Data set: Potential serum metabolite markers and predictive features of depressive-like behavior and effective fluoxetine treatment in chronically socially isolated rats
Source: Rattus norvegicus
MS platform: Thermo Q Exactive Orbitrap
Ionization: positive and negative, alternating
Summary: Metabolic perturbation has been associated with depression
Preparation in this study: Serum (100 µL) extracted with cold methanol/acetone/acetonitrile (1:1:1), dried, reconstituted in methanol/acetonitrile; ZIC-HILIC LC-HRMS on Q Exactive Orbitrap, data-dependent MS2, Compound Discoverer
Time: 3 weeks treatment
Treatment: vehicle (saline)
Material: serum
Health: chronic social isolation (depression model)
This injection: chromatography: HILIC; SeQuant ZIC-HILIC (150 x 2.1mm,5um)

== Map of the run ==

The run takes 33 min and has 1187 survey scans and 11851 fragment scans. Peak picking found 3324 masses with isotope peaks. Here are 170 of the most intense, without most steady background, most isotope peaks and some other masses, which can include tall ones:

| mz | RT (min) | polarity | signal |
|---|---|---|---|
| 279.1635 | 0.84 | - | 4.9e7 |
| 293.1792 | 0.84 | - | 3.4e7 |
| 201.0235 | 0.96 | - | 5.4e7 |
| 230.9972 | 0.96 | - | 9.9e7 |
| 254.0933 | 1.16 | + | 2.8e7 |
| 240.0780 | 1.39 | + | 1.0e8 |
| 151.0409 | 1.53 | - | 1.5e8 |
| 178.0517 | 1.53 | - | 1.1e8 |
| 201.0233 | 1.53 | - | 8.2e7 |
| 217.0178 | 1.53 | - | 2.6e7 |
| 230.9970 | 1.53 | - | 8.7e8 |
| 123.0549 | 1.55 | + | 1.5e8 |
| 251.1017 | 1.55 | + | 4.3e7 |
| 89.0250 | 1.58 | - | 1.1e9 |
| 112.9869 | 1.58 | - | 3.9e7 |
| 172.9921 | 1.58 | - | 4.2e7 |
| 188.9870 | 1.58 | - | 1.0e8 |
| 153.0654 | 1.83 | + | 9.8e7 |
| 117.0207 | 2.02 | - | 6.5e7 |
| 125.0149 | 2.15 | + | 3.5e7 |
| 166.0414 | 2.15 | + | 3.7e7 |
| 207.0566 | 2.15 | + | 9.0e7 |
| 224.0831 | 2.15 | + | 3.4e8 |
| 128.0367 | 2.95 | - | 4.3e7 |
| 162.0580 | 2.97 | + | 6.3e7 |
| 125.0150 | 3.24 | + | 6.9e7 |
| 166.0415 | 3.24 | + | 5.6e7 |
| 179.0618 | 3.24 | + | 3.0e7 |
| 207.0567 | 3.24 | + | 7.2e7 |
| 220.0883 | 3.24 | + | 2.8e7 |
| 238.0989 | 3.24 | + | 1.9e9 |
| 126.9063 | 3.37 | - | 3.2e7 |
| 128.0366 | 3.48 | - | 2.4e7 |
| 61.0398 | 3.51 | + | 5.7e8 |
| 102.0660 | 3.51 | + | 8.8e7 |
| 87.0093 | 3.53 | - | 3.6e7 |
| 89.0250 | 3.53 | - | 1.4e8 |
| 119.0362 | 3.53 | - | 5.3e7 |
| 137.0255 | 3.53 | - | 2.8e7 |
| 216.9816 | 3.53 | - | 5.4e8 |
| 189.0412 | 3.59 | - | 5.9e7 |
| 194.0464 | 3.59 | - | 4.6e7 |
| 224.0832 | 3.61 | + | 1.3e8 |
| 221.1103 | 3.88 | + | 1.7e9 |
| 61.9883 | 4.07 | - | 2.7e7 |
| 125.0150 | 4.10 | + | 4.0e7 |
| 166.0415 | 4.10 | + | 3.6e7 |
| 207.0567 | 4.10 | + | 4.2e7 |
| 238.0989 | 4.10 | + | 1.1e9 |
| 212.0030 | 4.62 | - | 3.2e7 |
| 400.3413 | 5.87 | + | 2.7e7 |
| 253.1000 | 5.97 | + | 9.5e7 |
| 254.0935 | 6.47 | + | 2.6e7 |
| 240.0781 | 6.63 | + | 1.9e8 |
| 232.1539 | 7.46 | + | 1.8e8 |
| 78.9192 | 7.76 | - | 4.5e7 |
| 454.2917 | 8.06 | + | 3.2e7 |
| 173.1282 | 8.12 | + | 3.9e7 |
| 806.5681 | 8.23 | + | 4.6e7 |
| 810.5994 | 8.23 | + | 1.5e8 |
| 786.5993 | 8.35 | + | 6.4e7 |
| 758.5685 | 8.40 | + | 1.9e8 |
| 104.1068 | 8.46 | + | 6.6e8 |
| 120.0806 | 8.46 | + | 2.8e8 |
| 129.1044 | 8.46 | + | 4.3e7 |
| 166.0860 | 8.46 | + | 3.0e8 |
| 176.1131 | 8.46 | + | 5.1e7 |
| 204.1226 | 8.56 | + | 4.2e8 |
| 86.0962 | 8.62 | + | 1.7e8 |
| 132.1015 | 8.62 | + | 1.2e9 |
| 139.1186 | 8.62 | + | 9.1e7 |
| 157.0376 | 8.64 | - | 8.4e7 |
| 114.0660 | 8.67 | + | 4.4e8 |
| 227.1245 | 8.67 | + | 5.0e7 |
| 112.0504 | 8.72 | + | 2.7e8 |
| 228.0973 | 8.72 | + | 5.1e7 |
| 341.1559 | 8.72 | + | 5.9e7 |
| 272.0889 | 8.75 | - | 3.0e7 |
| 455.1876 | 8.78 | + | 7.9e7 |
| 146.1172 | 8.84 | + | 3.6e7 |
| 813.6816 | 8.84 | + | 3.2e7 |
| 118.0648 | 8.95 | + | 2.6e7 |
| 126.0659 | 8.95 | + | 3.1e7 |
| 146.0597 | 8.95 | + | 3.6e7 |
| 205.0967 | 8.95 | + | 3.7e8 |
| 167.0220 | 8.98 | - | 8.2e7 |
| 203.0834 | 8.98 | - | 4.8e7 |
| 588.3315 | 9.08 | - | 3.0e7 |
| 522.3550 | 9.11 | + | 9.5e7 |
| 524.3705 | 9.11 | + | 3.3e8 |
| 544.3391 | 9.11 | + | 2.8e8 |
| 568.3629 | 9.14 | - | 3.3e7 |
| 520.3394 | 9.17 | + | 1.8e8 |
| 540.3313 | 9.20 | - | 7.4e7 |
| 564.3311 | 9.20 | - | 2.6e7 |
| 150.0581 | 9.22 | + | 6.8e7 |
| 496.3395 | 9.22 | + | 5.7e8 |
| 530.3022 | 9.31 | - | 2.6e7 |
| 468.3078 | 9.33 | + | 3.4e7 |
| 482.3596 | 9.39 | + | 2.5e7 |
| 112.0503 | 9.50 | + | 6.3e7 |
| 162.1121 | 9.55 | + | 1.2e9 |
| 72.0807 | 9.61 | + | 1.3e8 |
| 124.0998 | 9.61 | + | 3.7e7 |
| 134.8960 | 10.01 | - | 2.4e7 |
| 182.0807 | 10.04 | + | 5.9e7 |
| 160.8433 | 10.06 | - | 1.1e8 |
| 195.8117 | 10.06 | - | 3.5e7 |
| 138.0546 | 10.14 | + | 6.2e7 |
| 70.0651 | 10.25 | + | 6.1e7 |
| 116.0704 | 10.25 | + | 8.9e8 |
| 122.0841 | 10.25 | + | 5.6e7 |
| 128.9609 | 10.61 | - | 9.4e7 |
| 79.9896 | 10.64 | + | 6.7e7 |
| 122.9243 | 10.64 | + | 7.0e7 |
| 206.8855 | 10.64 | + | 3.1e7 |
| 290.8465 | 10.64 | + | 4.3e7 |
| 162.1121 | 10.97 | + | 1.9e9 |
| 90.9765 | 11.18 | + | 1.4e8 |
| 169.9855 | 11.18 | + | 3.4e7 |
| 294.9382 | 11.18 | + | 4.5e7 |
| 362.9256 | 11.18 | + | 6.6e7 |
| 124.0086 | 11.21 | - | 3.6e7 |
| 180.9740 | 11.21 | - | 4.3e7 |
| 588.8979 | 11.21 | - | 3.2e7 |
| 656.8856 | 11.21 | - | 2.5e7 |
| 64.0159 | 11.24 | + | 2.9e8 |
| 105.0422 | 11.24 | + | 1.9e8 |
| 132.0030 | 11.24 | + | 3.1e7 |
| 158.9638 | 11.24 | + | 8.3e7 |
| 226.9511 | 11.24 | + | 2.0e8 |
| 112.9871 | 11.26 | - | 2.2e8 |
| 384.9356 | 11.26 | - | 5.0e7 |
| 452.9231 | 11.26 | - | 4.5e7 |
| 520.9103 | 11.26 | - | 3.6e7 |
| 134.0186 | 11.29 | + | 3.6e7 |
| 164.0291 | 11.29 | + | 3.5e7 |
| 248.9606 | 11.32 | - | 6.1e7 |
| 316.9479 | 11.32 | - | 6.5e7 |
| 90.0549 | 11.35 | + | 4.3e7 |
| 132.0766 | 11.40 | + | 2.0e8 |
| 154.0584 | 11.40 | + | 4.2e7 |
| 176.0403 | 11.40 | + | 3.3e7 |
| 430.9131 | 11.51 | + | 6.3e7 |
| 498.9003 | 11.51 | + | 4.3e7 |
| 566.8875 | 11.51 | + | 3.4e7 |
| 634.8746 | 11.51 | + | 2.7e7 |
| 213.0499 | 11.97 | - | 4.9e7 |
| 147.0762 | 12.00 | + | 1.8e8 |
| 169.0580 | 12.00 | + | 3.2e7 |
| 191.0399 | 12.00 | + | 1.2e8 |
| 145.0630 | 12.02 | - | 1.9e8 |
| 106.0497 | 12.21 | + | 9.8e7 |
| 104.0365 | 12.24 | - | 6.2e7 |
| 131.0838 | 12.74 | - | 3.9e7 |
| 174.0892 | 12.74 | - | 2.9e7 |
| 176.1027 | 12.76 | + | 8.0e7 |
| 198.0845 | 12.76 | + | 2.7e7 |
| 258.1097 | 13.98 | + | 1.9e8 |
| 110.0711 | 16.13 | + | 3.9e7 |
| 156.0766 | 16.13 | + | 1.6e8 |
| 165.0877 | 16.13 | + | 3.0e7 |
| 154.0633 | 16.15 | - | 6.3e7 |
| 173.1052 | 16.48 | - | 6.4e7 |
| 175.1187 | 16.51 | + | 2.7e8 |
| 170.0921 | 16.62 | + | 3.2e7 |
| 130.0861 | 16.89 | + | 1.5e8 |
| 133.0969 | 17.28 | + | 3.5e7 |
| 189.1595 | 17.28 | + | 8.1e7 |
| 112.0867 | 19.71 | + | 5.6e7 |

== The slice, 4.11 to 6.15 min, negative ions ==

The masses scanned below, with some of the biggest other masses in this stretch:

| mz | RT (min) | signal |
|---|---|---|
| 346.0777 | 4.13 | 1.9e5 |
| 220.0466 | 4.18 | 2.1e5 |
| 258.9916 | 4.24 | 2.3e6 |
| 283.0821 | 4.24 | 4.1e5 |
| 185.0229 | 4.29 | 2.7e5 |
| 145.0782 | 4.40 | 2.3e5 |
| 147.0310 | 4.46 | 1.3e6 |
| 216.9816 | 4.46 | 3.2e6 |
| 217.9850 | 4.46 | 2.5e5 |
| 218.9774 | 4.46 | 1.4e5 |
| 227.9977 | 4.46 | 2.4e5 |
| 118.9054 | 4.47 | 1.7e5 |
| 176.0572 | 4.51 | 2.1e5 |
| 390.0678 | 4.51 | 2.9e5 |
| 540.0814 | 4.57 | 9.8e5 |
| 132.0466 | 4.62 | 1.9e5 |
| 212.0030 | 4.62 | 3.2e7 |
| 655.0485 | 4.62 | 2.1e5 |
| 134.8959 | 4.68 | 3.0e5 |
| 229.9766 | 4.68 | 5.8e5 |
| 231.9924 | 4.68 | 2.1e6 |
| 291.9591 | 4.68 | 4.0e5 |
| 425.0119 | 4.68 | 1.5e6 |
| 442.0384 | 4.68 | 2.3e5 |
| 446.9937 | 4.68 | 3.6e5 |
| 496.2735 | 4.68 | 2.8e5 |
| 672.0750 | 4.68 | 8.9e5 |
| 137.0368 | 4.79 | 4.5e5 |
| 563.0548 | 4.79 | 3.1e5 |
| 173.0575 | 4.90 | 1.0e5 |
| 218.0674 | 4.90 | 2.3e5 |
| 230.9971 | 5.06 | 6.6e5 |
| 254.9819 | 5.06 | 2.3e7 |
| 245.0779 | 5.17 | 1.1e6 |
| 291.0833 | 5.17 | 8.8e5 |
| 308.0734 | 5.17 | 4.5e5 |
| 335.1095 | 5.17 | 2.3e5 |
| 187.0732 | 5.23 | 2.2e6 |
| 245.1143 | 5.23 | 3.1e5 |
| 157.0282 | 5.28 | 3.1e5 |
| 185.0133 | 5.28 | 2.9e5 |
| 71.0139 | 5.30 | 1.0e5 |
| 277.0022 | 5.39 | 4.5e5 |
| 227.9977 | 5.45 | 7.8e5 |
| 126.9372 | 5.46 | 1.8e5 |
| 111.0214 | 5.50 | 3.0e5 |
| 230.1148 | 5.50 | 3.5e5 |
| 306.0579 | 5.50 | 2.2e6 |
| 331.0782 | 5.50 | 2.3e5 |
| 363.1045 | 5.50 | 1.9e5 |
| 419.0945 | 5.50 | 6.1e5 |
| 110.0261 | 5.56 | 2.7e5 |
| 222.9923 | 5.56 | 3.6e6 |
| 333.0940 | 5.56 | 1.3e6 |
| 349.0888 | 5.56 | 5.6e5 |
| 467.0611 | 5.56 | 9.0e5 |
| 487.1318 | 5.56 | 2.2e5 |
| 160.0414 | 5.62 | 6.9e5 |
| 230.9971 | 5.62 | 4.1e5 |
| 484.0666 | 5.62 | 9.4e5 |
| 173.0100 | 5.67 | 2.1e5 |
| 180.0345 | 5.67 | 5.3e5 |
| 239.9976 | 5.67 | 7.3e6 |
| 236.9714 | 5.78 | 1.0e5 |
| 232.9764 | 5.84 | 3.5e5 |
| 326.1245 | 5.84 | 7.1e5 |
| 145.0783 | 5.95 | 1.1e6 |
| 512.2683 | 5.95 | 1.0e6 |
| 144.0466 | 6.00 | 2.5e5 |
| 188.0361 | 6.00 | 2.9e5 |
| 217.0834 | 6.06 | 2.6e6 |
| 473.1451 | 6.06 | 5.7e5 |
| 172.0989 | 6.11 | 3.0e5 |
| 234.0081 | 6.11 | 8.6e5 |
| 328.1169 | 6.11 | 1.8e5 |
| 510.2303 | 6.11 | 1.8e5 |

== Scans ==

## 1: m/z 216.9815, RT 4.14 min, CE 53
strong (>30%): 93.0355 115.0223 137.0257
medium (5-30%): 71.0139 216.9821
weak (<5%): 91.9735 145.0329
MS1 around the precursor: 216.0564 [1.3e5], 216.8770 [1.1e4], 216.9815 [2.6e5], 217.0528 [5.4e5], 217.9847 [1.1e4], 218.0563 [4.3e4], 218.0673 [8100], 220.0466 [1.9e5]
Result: Ion formula probably C7H5O6S-. (p = 0.82) The spectrum may be mixed.
Fragment ions: 216.9821 = precursor | 137.0257 = C7H5O3- (SO3 lost) | 93.0355 = C6H5O- | 71.0139 = C3H3O2-

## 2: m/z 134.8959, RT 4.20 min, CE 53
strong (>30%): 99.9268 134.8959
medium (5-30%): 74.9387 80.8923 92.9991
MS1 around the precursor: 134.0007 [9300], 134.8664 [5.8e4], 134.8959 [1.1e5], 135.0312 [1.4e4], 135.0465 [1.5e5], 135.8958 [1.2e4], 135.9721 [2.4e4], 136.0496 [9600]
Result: Likely inorganic or metal-containing ion. (p = 0.65) The spectrum may be mixed.

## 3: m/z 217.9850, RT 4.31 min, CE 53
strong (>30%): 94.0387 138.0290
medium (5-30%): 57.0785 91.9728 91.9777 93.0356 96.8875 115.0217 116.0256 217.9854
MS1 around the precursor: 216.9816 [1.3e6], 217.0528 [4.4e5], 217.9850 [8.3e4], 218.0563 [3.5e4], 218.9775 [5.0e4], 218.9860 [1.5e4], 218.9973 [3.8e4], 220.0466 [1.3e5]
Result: Ion formula probably C7H5O6S-. The selected precursor is its M+1 isotope peak.

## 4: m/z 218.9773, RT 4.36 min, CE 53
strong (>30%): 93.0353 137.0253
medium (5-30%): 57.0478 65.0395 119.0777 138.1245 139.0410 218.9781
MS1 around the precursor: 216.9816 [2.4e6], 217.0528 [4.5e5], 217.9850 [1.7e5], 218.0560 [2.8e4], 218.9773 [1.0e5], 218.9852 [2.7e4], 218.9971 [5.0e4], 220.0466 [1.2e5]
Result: No formula scored well. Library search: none.

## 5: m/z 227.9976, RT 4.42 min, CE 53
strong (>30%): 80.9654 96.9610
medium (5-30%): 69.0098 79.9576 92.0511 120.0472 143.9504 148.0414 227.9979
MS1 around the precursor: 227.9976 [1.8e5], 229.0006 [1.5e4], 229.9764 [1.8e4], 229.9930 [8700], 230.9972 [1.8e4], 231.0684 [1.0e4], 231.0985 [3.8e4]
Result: Ion C8H6NO5S-, likely [M-H]- of C8H7NO5S; structure open. This scan alone may not settle the call. (p = 0.87).
Fragment ions: 227.9979 = precursor | 148.0414 = C8H6NO2- (SO3 lost) | 96.9610 = HO4S- | 92.0511 = C6H6N- | 80.9654 = HO3S-
Chance of each structure for C8H7NO5S [M-H]-: 3-hydroxyindolin-2-one sulfate, O=S(=O)(O)OC1C(O)=Nc2ccccc21 44% | 1H-indol-3-yloxy hydrogen sulfate, O=S(=O)(O)OOc1c[nH]c2ccccc12 3% | other 53%

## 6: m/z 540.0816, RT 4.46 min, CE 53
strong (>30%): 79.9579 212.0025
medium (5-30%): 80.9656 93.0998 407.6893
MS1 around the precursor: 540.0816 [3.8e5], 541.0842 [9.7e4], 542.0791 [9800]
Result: Likely inorganic or metal-containing ion. (p = 0.65)

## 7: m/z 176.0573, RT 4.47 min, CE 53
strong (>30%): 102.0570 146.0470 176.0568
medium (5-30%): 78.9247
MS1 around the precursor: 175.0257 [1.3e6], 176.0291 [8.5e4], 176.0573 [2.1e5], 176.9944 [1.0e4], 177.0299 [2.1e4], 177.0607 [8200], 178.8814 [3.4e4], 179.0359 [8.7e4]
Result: Ion formula probably C7H6N5O-. This scan alone may not settle the call. (p = 0.77).
Fragment ions: 176.0568 = precursor | 146.0470 = C6H4N5- (CH2O lost)

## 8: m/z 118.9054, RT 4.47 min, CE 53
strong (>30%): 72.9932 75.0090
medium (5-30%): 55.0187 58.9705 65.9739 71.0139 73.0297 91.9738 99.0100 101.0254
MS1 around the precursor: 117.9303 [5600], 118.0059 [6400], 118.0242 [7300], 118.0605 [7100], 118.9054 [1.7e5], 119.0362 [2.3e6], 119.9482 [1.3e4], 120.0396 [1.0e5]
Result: No formula scored well. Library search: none. The spectrum may be mixed.

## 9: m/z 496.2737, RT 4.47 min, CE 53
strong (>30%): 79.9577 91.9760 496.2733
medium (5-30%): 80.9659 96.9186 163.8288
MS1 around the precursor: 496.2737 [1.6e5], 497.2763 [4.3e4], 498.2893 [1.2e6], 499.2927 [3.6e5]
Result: Ion formula probably C26H42NO6S-. This scan alone may not settle the call. (p = 0.74).
Fragment ions: 496.2733 = precursor | 80.9659 = HO3S-

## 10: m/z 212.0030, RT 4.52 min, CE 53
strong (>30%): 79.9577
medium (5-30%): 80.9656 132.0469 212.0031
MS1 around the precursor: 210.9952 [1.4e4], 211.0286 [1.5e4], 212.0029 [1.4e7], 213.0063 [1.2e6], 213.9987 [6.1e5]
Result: Likely inorganic or metal-containing ion. (p = 0.80)

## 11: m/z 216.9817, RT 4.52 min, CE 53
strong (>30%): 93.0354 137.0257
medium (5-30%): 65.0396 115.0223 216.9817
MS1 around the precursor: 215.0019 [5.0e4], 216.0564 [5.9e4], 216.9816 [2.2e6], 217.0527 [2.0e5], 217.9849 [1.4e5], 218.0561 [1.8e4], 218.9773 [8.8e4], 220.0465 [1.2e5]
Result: Ion formula probably C7H5O6S-. (p = 0.80). Likely class: Organic sulfuric acids and derivatives.
Fragment ions: 216.9817 = precursor | 137.0257 = C7H5O3- (SO3 lost) | 93.0354 = C6H5O- | 65.0396 = C5H5-
Chance of each structure for C7H6O6S [M-H]-: 4-Hydroxybenzoic acid sulfate, O=C(O)c1ccc(OS(=O)(=O)O)cc1 11% | 3-Hydroxybenzoic acid sulfate, O=C(O)c1cccc(OS(=O)(=O)O)c1 10% | other 79%

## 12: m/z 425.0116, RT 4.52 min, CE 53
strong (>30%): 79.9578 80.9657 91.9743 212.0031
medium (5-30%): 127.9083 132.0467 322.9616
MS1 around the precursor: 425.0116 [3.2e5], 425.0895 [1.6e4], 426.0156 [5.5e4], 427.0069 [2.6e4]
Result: Ion formula probably C16H13N2O8S2-. (p = 0.81).
Fragment ions: 212.0031 = C8H6NO4S- | 132.0467 = C8H6NO- | 80.9657 = HO3S-

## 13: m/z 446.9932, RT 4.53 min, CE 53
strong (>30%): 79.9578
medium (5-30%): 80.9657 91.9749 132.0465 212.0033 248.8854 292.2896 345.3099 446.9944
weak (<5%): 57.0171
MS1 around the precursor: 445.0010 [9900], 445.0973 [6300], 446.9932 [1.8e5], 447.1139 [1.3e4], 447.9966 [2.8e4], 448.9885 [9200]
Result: Likely inorganic or metal-containing ion. (p = 0.80)

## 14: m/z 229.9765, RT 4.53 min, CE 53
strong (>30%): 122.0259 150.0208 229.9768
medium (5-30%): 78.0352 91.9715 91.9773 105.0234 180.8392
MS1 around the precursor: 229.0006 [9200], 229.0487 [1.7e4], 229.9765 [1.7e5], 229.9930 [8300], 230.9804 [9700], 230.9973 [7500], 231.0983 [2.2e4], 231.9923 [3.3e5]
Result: Ion formula probably C7H4NO6S-. (p = 0.79).
Fragment ions: 229.9768 = precursor | 150.0208 = C7H4NO3- (SO3 lost) | 122.0259 = C6H4NO2- | 78.0352 = C5H4N-
Chance of each structure for C7H5NO6S [M-H]-: O=S(=O)(O)Oc1ccc2oc(O)nc2c1 (in silico) 7% | O=c1[nH]c2ccc(OS(=O)(=O)O)cc2o1 (in silico) 5% | other 88%

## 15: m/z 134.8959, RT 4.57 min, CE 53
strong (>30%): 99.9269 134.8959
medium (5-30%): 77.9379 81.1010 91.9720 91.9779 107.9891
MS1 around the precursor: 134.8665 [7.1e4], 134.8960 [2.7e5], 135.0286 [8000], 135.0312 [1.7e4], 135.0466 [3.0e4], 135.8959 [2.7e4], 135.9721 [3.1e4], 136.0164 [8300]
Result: Likely inorganic or metal-containing ion. This scan alone may not settle the call. (p = 0.78)

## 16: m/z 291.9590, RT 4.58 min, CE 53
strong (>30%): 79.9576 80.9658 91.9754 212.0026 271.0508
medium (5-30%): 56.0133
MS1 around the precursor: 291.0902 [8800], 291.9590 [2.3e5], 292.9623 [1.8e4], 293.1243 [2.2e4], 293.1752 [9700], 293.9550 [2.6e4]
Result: Likely inorganic or metal-containing ion. (p = 0.80)

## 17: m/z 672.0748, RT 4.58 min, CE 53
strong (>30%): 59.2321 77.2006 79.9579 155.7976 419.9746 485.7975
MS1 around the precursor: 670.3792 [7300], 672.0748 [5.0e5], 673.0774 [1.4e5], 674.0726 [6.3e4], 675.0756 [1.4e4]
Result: Likely inorganic or metal-containing ion. This scan alone may not settle the call. (p = 0.78)

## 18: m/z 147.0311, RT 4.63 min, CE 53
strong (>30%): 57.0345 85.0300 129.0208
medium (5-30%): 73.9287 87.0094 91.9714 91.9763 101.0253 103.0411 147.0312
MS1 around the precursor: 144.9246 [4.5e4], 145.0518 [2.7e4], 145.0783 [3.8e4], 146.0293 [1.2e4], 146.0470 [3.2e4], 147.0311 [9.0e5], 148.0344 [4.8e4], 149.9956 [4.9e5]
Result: Ion formula C5H7O5-; adduct and structure open. (p = 0.92).
Fragment ions: 147.0312 = precursor | 103.0411 = C4H7O3- (CO2 lost) | 101.0253 = C4H5O3- (CH2O2 lost) | 87.0094 = C3H3O3- (C2H4O2 lost) | 85.0300 = C4H5O2- (CH2O3 lost) | 57.0345 = C3H5O- (C2H2O4 lost)

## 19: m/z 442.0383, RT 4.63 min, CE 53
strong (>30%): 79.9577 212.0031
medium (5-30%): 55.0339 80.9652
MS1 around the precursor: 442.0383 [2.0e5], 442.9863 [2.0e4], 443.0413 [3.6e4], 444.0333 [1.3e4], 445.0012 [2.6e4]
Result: Likely inorganic or metal-containing ion. (p = 0.80)

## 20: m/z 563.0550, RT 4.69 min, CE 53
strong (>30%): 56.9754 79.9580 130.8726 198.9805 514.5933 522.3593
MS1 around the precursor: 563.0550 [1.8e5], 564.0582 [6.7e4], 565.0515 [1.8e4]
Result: Likely inorganic or metal-containing ion. (p = 0.65)

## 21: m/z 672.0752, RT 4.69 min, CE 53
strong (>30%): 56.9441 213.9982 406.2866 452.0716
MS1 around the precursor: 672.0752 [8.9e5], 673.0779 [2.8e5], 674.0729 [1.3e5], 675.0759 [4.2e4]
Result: Likely inorganic or metal-containing ion. This scan alone may not settle the call. (p = 0.78)

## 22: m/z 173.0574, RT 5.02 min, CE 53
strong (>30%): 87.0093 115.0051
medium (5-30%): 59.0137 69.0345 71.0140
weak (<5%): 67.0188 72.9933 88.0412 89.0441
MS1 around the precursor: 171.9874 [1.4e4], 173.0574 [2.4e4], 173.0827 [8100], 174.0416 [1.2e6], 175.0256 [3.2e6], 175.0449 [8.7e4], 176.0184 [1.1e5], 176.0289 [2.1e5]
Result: No formula scored well. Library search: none.

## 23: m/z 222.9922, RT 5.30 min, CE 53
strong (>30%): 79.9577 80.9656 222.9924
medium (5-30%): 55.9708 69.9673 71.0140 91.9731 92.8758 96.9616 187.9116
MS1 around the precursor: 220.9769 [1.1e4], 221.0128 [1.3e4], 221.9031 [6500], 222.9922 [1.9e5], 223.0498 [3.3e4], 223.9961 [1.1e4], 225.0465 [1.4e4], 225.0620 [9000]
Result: Likely inorganic or metal-containing ion. (p = 0.80)

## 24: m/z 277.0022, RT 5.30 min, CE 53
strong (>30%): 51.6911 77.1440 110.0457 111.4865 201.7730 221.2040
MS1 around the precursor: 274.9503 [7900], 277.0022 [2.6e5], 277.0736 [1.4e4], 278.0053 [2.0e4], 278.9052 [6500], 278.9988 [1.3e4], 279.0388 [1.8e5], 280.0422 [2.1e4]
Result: Ion formula C9H9O8S-; adduct and structure open. This scan alone may not settle the call. Much of the strong signal is not assigned to this ion.

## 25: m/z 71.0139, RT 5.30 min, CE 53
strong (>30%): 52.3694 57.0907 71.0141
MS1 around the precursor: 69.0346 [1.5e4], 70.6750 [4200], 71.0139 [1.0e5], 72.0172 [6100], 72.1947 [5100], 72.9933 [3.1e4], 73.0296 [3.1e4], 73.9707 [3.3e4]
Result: Ion formula probably C3H3O2-. This ion alone may not settle the call. Much of the strong signal is not assigned to this ion.

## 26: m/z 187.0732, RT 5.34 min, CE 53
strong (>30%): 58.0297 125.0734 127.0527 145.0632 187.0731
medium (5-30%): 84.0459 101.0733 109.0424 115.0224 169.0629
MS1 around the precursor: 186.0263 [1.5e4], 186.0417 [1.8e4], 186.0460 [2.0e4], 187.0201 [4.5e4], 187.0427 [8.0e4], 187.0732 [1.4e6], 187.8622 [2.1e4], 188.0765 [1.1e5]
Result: Mass differences fit H2O to 169.0629, C2H2O to 145.0632, C2H4O2 to 127.0527. No formula scored well. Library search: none.

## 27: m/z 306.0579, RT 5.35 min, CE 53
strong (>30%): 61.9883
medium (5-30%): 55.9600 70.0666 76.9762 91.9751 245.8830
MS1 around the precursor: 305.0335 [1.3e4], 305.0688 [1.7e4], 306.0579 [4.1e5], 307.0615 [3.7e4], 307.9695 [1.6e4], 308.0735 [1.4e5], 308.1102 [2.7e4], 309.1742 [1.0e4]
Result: Candidate ion formulas, none certain: C9H12N3O9-, score 0.15. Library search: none.

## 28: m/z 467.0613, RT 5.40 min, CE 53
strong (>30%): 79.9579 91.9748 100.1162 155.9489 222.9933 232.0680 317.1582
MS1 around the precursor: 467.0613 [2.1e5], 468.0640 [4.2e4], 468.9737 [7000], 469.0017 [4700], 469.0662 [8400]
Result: Likely inorganic or metal-containing ion. This scan alone may not settle the call. (p = 0.78)

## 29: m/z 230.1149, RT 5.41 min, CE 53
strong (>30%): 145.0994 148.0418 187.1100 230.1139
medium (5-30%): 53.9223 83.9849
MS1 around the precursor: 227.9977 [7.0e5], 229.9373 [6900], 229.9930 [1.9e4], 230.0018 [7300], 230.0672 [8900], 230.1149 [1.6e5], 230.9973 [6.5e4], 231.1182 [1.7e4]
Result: Ion C9H16N3O4-, likely [M-H]- of C9H17N3O4; structure open. (p = 0.75). Likely class: Carboxylic acids and derivatives.
Fragment ions: 230.1139 = precursor | 187.1100 = C8H15N2O3- (HNCO lost) | 148.0418 = C8H6NO2- | 145.0994 = C6H13N2O2- (C3H3NO2 lost) | 83.9849 = C3O3-•
Chance of each structure for C9H17N3O4 [M-H]-: N-acetylhomocitrulline, CC(=O)NC(CCCCNC(N)=O)C(=O)O 27% | 6-acetamido-2-(carbamoylamino)hexanoic acid, CC(=O)NCCCCC(NC(N)=O)C(=O)O 5% | other 68%

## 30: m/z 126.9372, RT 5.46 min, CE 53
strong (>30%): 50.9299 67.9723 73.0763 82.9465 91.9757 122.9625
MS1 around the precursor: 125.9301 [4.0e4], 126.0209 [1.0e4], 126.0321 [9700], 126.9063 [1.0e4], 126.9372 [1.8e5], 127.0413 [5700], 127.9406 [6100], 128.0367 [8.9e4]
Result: Likely inorganic or metal-containing ion. (p = 0.65)

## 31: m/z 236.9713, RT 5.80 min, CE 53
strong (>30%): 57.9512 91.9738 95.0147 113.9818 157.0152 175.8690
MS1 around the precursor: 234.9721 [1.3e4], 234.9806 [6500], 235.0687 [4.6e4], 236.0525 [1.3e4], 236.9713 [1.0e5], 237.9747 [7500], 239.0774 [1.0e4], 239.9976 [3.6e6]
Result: Likely inorganic or metal-containing ion. (p = 0.65)

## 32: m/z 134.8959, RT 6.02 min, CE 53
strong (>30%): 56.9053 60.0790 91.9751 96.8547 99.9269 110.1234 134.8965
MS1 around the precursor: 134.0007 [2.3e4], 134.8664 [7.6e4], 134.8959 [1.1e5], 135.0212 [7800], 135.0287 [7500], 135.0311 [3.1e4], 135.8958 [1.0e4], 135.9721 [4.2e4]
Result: Likely inorganic or metal-containing ion. (p = 0.65) The spectrum may be mixed.

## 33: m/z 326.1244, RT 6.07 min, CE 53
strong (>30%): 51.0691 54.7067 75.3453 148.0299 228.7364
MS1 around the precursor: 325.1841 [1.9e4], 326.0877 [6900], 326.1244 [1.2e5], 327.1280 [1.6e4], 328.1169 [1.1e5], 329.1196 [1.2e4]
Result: Ion formula probably C15H20NO7-. This scan alone may not settle the call. Much of the strong signal is not assigned to this ion.

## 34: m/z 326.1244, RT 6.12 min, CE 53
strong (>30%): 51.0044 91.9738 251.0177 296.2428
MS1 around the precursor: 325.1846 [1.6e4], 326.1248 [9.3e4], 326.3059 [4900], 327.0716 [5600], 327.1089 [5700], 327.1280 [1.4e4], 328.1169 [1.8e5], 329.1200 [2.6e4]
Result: Ion formula probably C15H20NO7-. This scan alone may not settle the call. Much of the strong signal is not assigned to this ion.

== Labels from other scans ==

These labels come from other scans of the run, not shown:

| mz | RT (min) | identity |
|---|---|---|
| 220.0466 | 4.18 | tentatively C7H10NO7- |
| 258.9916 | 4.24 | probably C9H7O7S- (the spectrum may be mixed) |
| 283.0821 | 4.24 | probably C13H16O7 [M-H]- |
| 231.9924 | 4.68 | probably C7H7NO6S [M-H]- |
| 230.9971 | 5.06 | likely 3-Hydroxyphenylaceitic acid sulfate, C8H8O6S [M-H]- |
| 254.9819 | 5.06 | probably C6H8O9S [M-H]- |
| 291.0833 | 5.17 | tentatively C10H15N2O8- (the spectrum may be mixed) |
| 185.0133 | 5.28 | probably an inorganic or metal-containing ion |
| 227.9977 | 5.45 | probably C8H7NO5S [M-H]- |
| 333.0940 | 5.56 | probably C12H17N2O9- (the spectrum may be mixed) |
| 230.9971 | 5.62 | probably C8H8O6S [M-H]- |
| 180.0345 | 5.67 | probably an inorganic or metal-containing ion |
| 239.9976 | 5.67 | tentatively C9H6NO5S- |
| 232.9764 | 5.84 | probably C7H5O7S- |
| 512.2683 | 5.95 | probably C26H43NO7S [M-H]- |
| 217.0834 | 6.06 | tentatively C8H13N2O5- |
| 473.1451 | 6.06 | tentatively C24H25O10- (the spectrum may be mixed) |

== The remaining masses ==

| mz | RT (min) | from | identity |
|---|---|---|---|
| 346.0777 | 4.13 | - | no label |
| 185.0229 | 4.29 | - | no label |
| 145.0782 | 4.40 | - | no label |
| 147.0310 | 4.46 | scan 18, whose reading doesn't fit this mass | no label |
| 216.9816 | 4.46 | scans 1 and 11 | tentatively C7H5O6S- (the spectrum may be mixed) |
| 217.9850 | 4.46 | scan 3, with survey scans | probably an isotope peak of 216.9816 |
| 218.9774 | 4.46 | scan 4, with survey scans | probably an isotope peak of 216.9816 |
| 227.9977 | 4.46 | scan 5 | probably C8H7NO5S [M-H]- |
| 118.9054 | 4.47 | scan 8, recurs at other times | no label (perhaps background, or a peak's tail) |
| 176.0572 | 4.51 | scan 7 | tentatively C7H6N5O- |
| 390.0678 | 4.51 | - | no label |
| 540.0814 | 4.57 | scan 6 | probably an inorganic or metal-containing ion |
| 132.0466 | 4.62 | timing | probably an in-source fragment of the molecule that gives 425.0119 (tentatively C16H13N2O8S2-) |
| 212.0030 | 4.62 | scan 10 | probably an inorganic or metal-containing ion |
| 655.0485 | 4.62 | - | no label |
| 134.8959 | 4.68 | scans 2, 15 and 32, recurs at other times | probably an inorganic or metal-containing ion (perhaps background, or a peak's tail) |
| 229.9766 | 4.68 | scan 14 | tentatively C7H4NO6S- |
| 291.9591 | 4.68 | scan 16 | probably an inorganic or metal-containing ion |
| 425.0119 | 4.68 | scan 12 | tentatively C16H13N2O8S2- |
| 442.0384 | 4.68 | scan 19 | probably an inorganic or metal-containing ion |
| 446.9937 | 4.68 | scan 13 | probably an inorganic or metal-containing ion |
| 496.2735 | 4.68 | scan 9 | tentatively C26H42NO6S- |
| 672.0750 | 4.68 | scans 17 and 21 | probably an inorganic or metal-containing ion |
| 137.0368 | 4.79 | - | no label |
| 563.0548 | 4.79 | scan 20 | probably an inorganic or metal-containing ion |
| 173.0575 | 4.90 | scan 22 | no label |
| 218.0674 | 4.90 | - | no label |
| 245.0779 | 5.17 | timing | probably [M-H]- of the molecule that gives 291.0833 (tentatively C9H14N2O6) |
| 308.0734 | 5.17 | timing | probably [M+NO3]- of the molecule that gives 291.0833 (tentatively C9H14N2O6) |
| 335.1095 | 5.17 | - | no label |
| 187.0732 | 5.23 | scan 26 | no label |
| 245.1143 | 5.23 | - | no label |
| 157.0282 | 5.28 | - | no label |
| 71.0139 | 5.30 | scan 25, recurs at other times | tentatively C3H3O2- (the spectrum may be mixed) (perhaps background, or a peak's tail) |
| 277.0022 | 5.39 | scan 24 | probably C9H9O8S- (the spectrum may be mixed) |
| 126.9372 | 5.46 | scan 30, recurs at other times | probably an inorganic or metal-containing ion (perhaps background, or a peak's tail) |
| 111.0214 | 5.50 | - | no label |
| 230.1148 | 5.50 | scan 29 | probably C9H17N3O4 [M-H]- |
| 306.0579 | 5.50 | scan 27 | no label |
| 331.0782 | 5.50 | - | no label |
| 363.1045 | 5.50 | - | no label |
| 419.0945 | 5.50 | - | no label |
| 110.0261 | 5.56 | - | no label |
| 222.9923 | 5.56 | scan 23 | probably an inorganic or metal-containing ion |
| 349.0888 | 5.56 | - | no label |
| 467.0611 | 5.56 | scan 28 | probably an inorganic or metal-containing ion |
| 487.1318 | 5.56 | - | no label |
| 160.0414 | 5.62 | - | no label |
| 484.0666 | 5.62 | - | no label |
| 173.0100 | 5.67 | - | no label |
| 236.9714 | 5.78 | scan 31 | probably an inorganic or metal-containing ion |
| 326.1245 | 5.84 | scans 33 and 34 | tentatively C15H20NO7- (the spectrum may be mixed) |
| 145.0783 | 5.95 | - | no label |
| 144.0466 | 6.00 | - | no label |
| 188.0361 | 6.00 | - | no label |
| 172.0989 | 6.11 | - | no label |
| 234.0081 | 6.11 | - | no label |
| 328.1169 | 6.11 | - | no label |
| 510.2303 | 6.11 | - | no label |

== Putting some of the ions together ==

- At 5.17 min, 3 masses probably come from one molecule, C9H14N2O6: 291.0833 [M+HCOO]-, 245.0779 [M-H]- and 308.0734 [M+NO3]-.